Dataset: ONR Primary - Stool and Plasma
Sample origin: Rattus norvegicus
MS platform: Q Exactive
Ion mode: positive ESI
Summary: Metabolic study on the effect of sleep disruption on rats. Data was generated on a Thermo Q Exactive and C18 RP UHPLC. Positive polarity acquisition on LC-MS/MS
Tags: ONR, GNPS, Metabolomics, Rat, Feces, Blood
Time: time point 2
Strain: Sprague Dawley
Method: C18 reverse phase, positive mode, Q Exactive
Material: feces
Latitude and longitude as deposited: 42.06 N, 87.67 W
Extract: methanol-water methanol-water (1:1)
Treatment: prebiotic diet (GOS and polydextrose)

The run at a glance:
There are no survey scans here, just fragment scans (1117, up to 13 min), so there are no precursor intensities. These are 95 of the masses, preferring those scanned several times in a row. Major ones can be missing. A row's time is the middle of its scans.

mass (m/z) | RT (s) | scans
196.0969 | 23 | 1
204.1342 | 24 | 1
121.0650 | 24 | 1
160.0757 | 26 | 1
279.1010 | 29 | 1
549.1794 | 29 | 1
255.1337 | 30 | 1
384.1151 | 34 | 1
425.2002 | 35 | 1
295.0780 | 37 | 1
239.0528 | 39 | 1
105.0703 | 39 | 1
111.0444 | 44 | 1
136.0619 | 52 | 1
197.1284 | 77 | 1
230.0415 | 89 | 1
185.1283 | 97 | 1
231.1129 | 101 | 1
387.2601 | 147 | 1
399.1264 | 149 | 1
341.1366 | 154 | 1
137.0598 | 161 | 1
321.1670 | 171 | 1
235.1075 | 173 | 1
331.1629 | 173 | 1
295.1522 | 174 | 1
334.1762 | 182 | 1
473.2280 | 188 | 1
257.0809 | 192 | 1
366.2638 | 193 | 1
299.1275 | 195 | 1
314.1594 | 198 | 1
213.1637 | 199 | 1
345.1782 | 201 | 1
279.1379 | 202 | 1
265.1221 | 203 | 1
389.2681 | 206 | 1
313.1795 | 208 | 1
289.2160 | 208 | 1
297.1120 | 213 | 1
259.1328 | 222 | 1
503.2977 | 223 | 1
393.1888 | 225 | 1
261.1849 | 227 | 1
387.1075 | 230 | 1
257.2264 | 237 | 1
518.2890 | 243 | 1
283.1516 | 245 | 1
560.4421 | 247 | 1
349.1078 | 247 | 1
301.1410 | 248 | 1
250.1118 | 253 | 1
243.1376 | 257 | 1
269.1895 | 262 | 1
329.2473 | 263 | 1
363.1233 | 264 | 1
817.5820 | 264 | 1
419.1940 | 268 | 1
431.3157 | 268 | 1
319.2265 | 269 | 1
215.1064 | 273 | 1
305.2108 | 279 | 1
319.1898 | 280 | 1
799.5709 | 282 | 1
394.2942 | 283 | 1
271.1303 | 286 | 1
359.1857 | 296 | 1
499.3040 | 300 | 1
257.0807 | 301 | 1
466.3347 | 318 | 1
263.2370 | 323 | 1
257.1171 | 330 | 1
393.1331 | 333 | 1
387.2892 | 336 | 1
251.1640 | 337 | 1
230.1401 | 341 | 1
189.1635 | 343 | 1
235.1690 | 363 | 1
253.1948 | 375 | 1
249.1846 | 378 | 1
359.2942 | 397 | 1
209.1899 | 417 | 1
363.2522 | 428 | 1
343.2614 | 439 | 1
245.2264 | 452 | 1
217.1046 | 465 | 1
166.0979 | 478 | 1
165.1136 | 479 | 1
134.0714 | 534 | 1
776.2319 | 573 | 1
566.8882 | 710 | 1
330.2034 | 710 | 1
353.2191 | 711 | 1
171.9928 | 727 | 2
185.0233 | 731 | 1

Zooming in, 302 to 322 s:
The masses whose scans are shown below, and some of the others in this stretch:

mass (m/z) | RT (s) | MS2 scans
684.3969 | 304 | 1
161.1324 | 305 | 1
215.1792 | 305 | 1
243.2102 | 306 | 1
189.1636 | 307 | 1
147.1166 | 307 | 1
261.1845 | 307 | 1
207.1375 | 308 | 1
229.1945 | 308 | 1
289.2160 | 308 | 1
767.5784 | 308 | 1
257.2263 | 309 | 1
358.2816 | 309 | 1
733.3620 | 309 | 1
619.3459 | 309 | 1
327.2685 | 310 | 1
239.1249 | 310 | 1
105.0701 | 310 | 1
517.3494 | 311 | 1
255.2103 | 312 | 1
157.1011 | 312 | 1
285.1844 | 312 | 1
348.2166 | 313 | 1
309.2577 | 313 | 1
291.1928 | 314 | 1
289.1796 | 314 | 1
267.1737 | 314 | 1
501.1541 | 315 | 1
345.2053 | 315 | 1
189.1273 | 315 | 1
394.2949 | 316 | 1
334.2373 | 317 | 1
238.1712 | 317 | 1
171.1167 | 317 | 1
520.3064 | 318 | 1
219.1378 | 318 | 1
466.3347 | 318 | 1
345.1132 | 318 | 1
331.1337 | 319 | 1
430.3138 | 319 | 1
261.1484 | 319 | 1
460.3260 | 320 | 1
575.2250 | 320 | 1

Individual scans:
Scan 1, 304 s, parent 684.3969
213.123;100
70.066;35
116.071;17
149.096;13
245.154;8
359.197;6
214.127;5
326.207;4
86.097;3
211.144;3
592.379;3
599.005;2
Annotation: Low-mass fragments fit 116.071 C5H10NO2+, 70.066 C4H8N+. No formula scored well. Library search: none.

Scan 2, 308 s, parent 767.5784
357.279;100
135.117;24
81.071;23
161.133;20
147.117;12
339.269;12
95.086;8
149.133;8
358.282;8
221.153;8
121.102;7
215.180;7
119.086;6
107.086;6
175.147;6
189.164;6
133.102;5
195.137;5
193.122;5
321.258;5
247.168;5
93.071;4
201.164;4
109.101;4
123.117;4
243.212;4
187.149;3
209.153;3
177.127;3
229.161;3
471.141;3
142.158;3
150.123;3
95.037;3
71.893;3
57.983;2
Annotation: [M+H]+ of C48H78O7; a weak lead is CC(CCC(=O)OC1CCC2(C)C(CCC3C2CC(O)C2(C)C(C(C)CCC(=O)O)CCC32)C1)C1CCC2C3CCC4CC(O)CCC4(C)C3CC(O)C12C or something close to it. Likely class: Steroids and steroid derivatives.
Fragment ions:
- m/z 357.279 C24H37O2+
- m/z 339.269 C24H35O+
- m/z 321.258 C24H33+
- m/z 215.180 C16H23+
- m/z 201.164 C15H21+
- m/z 193.122 C12H17O2+
- m/z 189.164 C14H21+
- m/z 161.133 C12H17+
- m/z 149.133 C11H17+
- m/z 147.117 C11H15+
- m/z 135.117 C10H15+
- m/z 133.102 C10H13+
- m/z 121.102 C9H13+
- m/z 119.086 C9H11+
- m/z 109.101 C8H13+
- m/z 107.086 C8H11+
- m/z 95.086 C7H11+
- m/z 93.071 C7H9+
- m/z 81.071 C6H9+

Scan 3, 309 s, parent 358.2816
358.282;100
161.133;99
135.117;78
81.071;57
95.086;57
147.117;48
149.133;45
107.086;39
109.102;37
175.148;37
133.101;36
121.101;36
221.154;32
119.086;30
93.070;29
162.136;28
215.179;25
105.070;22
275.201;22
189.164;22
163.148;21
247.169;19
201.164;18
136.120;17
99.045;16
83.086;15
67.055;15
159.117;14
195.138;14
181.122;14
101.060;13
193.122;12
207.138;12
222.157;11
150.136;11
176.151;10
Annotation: Low-mass fragments fit 163.148 C12H19+, 161.133 C12H17+, 149.133 C11H17+, 147.117 C11H15+, 135.117 C10H15+, 133.101 C10H13+, 121.101 C9H13+, 119.086 C9H11+, 109.102 C8H13+, 107.086 C8H11+, 105.070 C8H9+, 101.060 C5H9O2+, 99.045 C5H7O2+, 95.086 C7H11+, 93.070 C7H9+, 83.086 C6H11+, 81.071 C6H9+, 67.055 C5H7+. No formula scored well. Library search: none.

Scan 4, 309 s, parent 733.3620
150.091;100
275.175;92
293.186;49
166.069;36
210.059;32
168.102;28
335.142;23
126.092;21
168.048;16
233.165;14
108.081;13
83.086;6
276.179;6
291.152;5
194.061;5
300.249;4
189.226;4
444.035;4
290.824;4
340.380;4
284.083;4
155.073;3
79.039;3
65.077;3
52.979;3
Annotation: Low-mass fragments fit 150.091 C9H12NO+, 126.092 C7H12NO+, 108.081 C7H10N+. No formula scored well. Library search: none.

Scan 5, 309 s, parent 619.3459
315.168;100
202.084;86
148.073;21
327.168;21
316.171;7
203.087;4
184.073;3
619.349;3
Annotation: [M+Na]+ of C33H48N4O6, probably Stercobilinogen, CCC1C(=O)NC(Cc2[nH]c(Cc3[nH]c(CC4NC(=O)C(C)C4CC)c(C)c3CCC(=O)O)c(CCC(=O)O)c2C)C1C.
Fragment ions:
- m/z 619.349 C33H48N4NaO6+ precursor
- m/z 202.084 C10H13NNaO2+
- m/z 148.073 C7H11NNaO+
Structure candidates for C33H48N4O6 [M+Na]+, most likely first:
- Stercobilinogen, CCC1C(=O)NC(Cc2[nH]c(Cc3[nH]c(CC4NC(=O)C(C)C4CC)c(C)c3CCC(=O)O)c(CCC(=O)O)c2C)C1C: 0.77
- none of these: 0.23

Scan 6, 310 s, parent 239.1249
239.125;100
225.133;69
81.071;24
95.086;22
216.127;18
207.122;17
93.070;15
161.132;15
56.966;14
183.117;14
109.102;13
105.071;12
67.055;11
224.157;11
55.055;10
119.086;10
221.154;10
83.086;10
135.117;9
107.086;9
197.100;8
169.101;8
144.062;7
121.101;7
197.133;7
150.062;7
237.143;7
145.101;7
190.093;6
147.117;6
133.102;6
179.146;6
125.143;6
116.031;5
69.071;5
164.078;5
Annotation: Best ion formula, uncertain: C11H20NaO4+. This spectrum alone may not be enough to confirm it.

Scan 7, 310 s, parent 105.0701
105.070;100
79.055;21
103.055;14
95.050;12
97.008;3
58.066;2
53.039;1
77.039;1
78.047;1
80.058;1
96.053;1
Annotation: The ion is C8H9+.

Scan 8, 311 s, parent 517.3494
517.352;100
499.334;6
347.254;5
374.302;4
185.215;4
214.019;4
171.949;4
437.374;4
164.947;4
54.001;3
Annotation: Best ion formula, uncertain: C29H50NaO6+. A better scan would help confirm this.

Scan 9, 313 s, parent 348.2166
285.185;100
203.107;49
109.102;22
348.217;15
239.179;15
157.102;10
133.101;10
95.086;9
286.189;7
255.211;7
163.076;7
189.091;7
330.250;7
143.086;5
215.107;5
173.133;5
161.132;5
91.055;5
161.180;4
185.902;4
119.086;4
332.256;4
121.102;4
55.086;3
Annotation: Likely formula C20H26O4 ([M+NH4]+, ion C20H30NO4+).
Fragment ions:
- m/z 348.217 C20H30NO4+ precursor
- m/z 285.185 C19H25O2+
- m/z 255.211 C19H27+
- m/z 239.179 C18H23+
- m/z 215.107 C14H15O2+
- m/z 203.107 C13H15O2+
- m/z 189.091 C12H13O2+
- m/z 173.133 C13H17+
- m/z 163.076 C10H11O2+
- m/z 161.132 C12H17+
- m/z 157.102 C12H13+
- m/z 143.086 C11H11+
- m/z 133.101 C10H13+
- m/z 119.086 C9H11+
- m/z 109.102 C8H13+
- m/z 95.086 C7H11+
- m/z 91.055 C7H7+
Structure candidates for C20H26O4 [M+NH4]+, most likely first:
- CC(C(=O)O)c1ccc2c(c1)CCC1C(C)(C(=O)O)CCCC21C: 0.36
- none of these: 0.64

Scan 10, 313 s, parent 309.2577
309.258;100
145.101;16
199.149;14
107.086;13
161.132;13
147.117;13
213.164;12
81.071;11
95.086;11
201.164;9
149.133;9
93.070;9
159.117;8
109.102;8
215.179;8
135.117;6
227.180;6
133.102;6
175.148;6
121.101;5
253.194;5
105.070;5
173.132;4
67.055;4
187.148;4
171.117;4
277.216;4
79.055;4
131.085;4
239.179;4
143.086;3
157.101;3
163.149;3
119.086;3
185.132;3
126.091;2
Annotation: The ion is C23H33+. This ion alone may not settle the call.
Fragment ions:
- m/z 309.258 C23H33+ precursor
- m/z 239.179 C18H23+
- m/z 227.180 C17H23+
- m/z 215.179 C16H23+
- m/z 213.164 C16H21+
- m/z 201.164 C15H21+
- m/z 199.149 C15H19+
- m/z 187.148 C14H19+
- m/z 185.132 C14H17+
- m/z 175.148 C13H19+
- m/z 171.117 C13H15+
- m/z 163.149 C12H19+
- m/z 161.132 C12H17+
- m/z 159.117 C12H15+
- m/z 157.101 C12H13+
- m/z 149.133 C11H17+
- m/z 147.117 C11H15+
- m/z 145.101 C11H13+
- m/z 143.086 C11H11+
- m/z 135.117 C10H15+
- m/z 133.102 C10H13+
- m/z 131.085 C10H11+
- m/z 121.101 C9H13+
- m/z 119.086 C9H11+
- m/z 109.102 C8H13+
- m/z 107.086 C8H11+
- m/z 105.070 C8H9+
- m/z 95.086 C7H11+
- m/z 93.070 C7H9+
- m/z 81.071 C6H9+
- m/z 79.055 C6H7+
- m/z 67.055 C5H7+

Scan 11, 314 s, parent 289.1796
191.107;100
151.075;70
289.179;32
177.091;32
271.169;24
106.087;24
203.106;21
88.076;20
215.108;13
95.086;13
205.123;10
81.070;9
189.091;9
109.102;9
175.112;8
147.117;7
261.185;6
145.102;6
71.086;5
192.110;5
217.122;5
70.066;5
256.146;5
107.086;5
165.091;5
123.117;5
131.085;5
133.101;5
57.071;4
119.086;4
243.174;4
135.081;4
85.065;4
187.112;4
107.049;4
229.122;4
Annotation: The ion is C18H25O3+.
Fragment ions:
- m/z 289.179 C18H25O3+ precursor
- m/z 271.169 C18H23O2+
- m/z 261.185 C17H25O2+
- m/z 243.174 C17H23O+
- m/z 215.108 C14H15O2+
- m/z 205.123 C13H17O2+
- m/z 203.106 C13H15O2+
- m/z 191.107 C12H15O2+
- m/z 189.091 C12H13O2+
- m/z 177.091 C11H13O2+
- m/z 175.112 C12H15O+
- m/z 165.091 C10H13O2+
- m/z 151.075 C9H11O2+
- m/z 147.117 C11H15+
- m/z 145.102 C11H13+
- m/z 135.081 C9H11O+
- m/z 133.101 C10H13+
- m/z 131.085 C10H11+
- m/z 123.117 C9H15+
- m/z 119.086 C9H11+
- m/z 109.102 C8H13+
- m/z 107.086 C8H11+
- m/z 95.086 C7H11+
- m/z 85.065 C5H9O+
- m/z 81.070 C6H9+
- m/z 71.086 C5H11+
- m/z 57.071 C4H9+

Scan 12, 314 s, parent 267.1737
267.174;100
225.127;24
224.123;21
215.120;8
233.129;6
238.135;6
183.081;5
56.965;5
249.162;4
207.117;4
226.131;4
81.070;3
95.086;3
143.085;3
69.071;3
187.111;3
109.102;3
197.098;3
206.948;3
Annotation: Precursor loses C3H6 to 225.127. Low-mass fragments fit 143.085 C11H11+, 95.086 C7H11+, 81.070 C6H9+, 69.071 C5H9+. No formula scored well. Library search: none.

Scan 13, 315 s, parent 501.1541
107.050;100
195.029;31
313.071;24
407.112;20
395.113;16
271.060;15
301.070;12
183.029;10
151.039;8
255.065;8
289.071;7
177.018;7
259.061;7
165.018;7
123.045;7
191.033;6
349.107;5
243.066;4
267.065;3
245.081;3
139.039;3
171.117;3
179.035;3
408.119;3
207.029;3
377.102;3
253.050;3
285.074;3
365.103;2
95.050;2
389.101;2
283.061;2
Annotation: Likely formula C29H24O8 ([M+H]+, ion C29H25O8+). Likely class: Diarylheptanoids.
Fragment ions:
- m/z 407.112 C23H19O7+
- m/z 395.113 C22H19O7+
- m/z 313.071 C17H13O6+
- m/z 301.070 C16H13O6+
- m/z 289.071 C15H13O6+
- m/z 271.060 C15H11O5+
- m/z 259.061 C14H11O5+
- m/z 255.065 C15H11O4+
- m/z 195.029 C9H7O5+
- m/z 183.029 C8H7O5+
- m/z 177.018 C9H5O4+
- m/z 165.018 C8H5O4+
- m/z 151.039 C8H7O3+
- m/z 123.045 C7H7O2+
- m/z 107.050 C7H7O+
Structure candidates for C29H24O8 [M+H]+, most likely first:
- gericudranin D, O=C1c2c(O)c(Cc3ccc(O)cc3)c(O)c(Cc3ccc(O)cc3)c2OC(c2ccc(O)cc2)C1O: 0.14
- none of these: 0.86

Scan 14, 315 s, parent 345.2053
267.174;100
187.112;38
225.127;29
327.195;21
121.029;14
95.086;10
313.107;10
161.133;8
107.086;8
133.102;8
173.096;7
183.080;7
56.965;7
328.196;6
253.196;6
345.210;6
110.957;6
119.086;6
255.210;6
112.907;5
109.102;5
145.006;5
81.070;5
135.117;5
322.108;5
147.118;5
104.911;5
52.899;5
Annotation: The ion is C21H29O4+.
Fragment ions:
- m/z 345.210 C21H29O4+ precursor
- m/z 327.195 C21H27O3+
- m/z 267.174 C19H23O+
- m/z 253.196 C19H25+
- m/z 225.127 C16H17O+
- m/z 187.112 C13H15O+
- m/z 183.080 C13H11O+
- m/z 173.096 C12H13O+
- m/z 161.133 C12H17+
- m/z 147.118 C11H15+
- m/z 135.117 C10H15+
- m/z 133.102 C10H13+
- m/z 121.029 C7H5O2+
- m/z 119.086 C9H11+
- m/z 109.102 C8H13+
- m/z 107.086 C8H11+
- m/z 95.086 C7H11+
- m/z 81.070 C6H9+

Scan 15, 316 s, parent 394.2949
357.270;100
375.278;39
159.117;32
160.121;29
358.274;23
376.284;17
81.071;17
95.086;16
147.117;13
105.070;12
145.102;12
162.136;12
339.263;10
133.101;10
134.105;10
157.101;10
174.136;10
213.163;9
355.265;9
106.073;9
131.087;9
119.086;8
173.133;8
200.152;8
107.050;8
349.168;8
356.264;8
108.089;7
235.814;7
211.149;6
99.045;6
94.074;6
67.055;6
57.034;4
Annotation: Best ion formula, uncertain: C23H40NO4+. This ion alone may not settle the call.

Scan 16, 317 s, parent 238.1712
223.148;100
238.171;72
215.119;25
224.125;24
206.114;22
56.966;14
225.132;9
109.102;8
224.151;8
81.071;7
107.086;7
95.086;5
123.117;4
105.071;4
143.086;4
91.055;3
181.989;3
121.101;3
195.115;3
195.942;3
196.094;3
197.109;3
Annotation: No formula scored well. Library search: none.

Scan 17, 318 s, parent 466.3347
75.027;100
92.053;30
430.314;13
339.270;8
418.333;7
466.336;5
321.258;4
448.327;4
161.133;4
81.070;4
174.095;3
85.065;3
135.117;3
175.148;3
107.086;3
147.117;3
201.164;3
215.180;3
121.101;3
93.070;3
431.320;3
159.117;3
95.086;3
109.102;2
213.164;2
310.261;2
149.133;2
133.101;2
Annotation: [M+H]+ of C27H47NO3S; a weak lead is CSCCNC(=O)CCC(C)C1CCC2C3CCC4CC(O)CCC4(C)C3CC(O)C12C or something close to it. Likely class: Steroids and steroid derivatives.
Fragment ions:
- m/z 466.336 C27H48NO3S+ precursor
- m/z 448.327 C27H46NO2S+
- m/z 430.314 C27H44NOS+
- m/z 418.333 C26H44NO3+
- m/z 339.270 C24H35O+
- m/z 321.258 C24H33+
- m/z 161.133 C12H17+
- m/z 92.053 C3H10NS+
- m/z 81.070 C6H9+
- m/z 75.027 C3H7S+
Structure candidates for C27H47NO3S [M+H]+, most likely first:
- CSCCNC(=O)CCC(C)C1CCC2C3CCC4CC(O)CCC4(C)C3CC(O)C12C: 0.31
- CSCCNC(=O)CCC(C)C1CCC2C3C(O)CC4CC(O)CCC4(C)C3CCC12C: 0.19
- none of these: 0.50

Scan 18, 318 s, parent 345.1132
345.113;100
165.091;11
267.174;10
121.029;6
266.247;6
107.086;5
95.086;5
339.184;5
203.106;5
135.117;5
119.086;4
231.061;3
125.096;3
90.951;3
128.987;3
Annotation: Tentatively CC1(C(=O)NNC(=O)C23CC4CC(CC(C4)C2)C3)CC1(Cl)Cl (C16H22Cl2N2O2, [M+H]+).
Fragment ions:
- m/z 345.113 C16H23Cl2N2O2+ precursor
- m/z 203.106 C13H15O2+
- m/z 165.091 C10H13O2+
- m/z 135.117 C10H15+
- m/z 128.987 C3H7Cl2O+
- m/z 125.096 C8H13O+
- m/z 121.029 C7H5O2+
- m/z 119.086 C9H11+
- m/z 107.086 C8H11+
- m/z 95.086 C7H11+
Structure candidates for C16H22Cl2N2O2 [M+H]+, most likely first:
- CC1(C(=O)NNC(=O)C23CC4CC(CC(C4)C2)C3)CC1(Cl)Cl: 0.59
- none of these: 0.41

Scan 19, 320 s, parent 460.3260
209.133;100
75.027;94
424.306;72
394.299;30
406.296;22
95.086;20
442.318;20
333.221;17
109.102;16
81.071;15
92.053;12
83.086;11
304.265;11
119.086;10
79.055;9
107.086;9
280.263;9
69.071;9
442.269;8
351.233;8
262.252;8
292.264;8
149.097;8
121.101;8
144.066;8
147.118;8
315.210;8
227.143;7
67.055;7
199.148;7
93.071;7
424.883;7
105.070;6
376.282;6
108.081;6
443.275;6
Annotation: The ion is C24H46NO7+. A better scan would help confirm this.
Fragment ions:
- m/z 442.318 C24H44NO6+
- m/z 424.306 C24H42NO5+
- m/z 406.296 C24H40NO4+
- m/z 292.264 C19H34NO+
- m/z 280.263 C18H34NO+
- m/z 227.143 C16H19O+
- m/z 209.133 C16H17+
- m/z 199.148 C15H19+
- m/z 149.097 C10H13O+
- m/z 147.118 C11H15+
- m/z 144.066 C6H10NO3+
- m/z 121.101 C9H13+
- m/z 119.086 C9H11+
- m/z 109.102 C8H13+
- m/z 108.081 C7H10N+
- m/z 107.086 C8H11+
- m/z 105.070 C8H9+
- m/z 95.086 C7H11+
- m/z 93.071 C7H9+
- m/z 83.086 C6H11+
- m/z 81.071 C6H9+
- m/z 79.055 C6H7+
- m/z 69.071 C5H9+
- m/z 67.055 C5H7+

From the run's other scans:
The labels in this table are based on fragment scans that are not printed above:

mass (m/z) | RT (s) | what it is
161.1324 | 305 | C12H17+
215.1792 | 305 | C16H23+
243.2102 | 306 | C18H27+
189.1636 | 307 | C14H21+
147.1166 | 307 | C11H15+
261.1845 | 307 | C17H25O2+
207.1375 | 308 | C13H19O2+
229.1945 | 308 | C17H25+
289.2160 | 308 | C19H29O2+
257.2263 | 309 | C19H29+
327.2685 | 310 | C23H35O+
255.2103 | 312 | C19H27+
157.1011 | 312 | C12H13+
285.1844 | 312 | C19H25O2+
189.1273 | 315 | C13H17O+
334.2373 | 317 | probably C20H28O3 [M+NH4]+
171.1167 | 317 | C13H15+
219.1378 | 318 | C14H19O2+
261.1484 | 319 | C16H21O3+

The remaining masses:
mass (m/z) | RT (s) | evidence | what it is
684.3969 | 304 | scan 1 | not assigned
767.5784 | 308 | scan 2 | tentatively CC(CCC(=O)OC1CCC2(C)C(CCC3C2CC(O)C2(C)C(C(C)CCC(=O)O)CCC32)C1)C1CCC2C3CCC4CC(O)CCC4(C)C3CC(O)C12C or an isomer, C48H78O7 [M+H]+
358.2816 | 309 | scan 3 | not assigned
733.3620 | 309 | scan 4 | not assigned
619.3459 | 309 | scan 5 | likely Stercobilinogen, C33H48N4O6 [M+Na]+
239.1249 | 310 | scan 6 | tentatively C11H20NaO4+
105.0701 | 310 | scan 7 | probably C8H9+
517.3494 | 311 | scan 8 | tentatively C29H50NaO6+
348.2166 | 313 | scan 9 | probably C20H26O4 [M+NH4]+
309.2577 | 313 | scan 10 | probably C23H33+
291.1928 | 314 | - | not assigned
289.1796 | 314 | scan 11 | C18H25O3+
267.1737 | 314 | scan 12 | not assigned
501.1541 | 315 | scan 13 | probably C29H24O8 [M+H]+
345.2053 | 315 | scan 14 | C21H29O4+
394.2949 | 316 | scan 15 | tentatively C23H40NO4+
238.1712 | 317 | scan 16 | not assigned
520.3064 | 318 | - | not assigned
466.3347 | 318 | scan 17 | tentatively CSCCNC(=O)CCC(C)C1CCC2C3CCC4CC(O)CCC4(C)C3CC(O)C12C or an isomer, C27H47NO3S [M+H]+
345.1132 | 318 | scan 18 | tentatively CC1(C(=O)NNC(=O)C23CC4CC(CC(C4)C2)C3)CC1(Cl)Cl, C16H22Cl2N2O2 [M+H]+
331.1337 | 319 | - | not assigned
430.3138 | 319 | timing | probably [M+H-2H2O]+ of the molecule that gives 466.3347 (C27H47NO3S)
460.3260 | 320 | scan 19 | probably C24H46NO7+
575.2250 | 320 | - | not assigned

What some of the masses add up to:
- At 318 s, 2 masses probably come from one molecule, tentatively CSCCNC(=O)CCC(C)C1CCC2C3CCC4CC(O)CCC4(C)C3CC(O)C12C or an isomer (C27H47NO3S): 466.3347 [M+H]+ and 430.3138 [M+H-2H2O]+.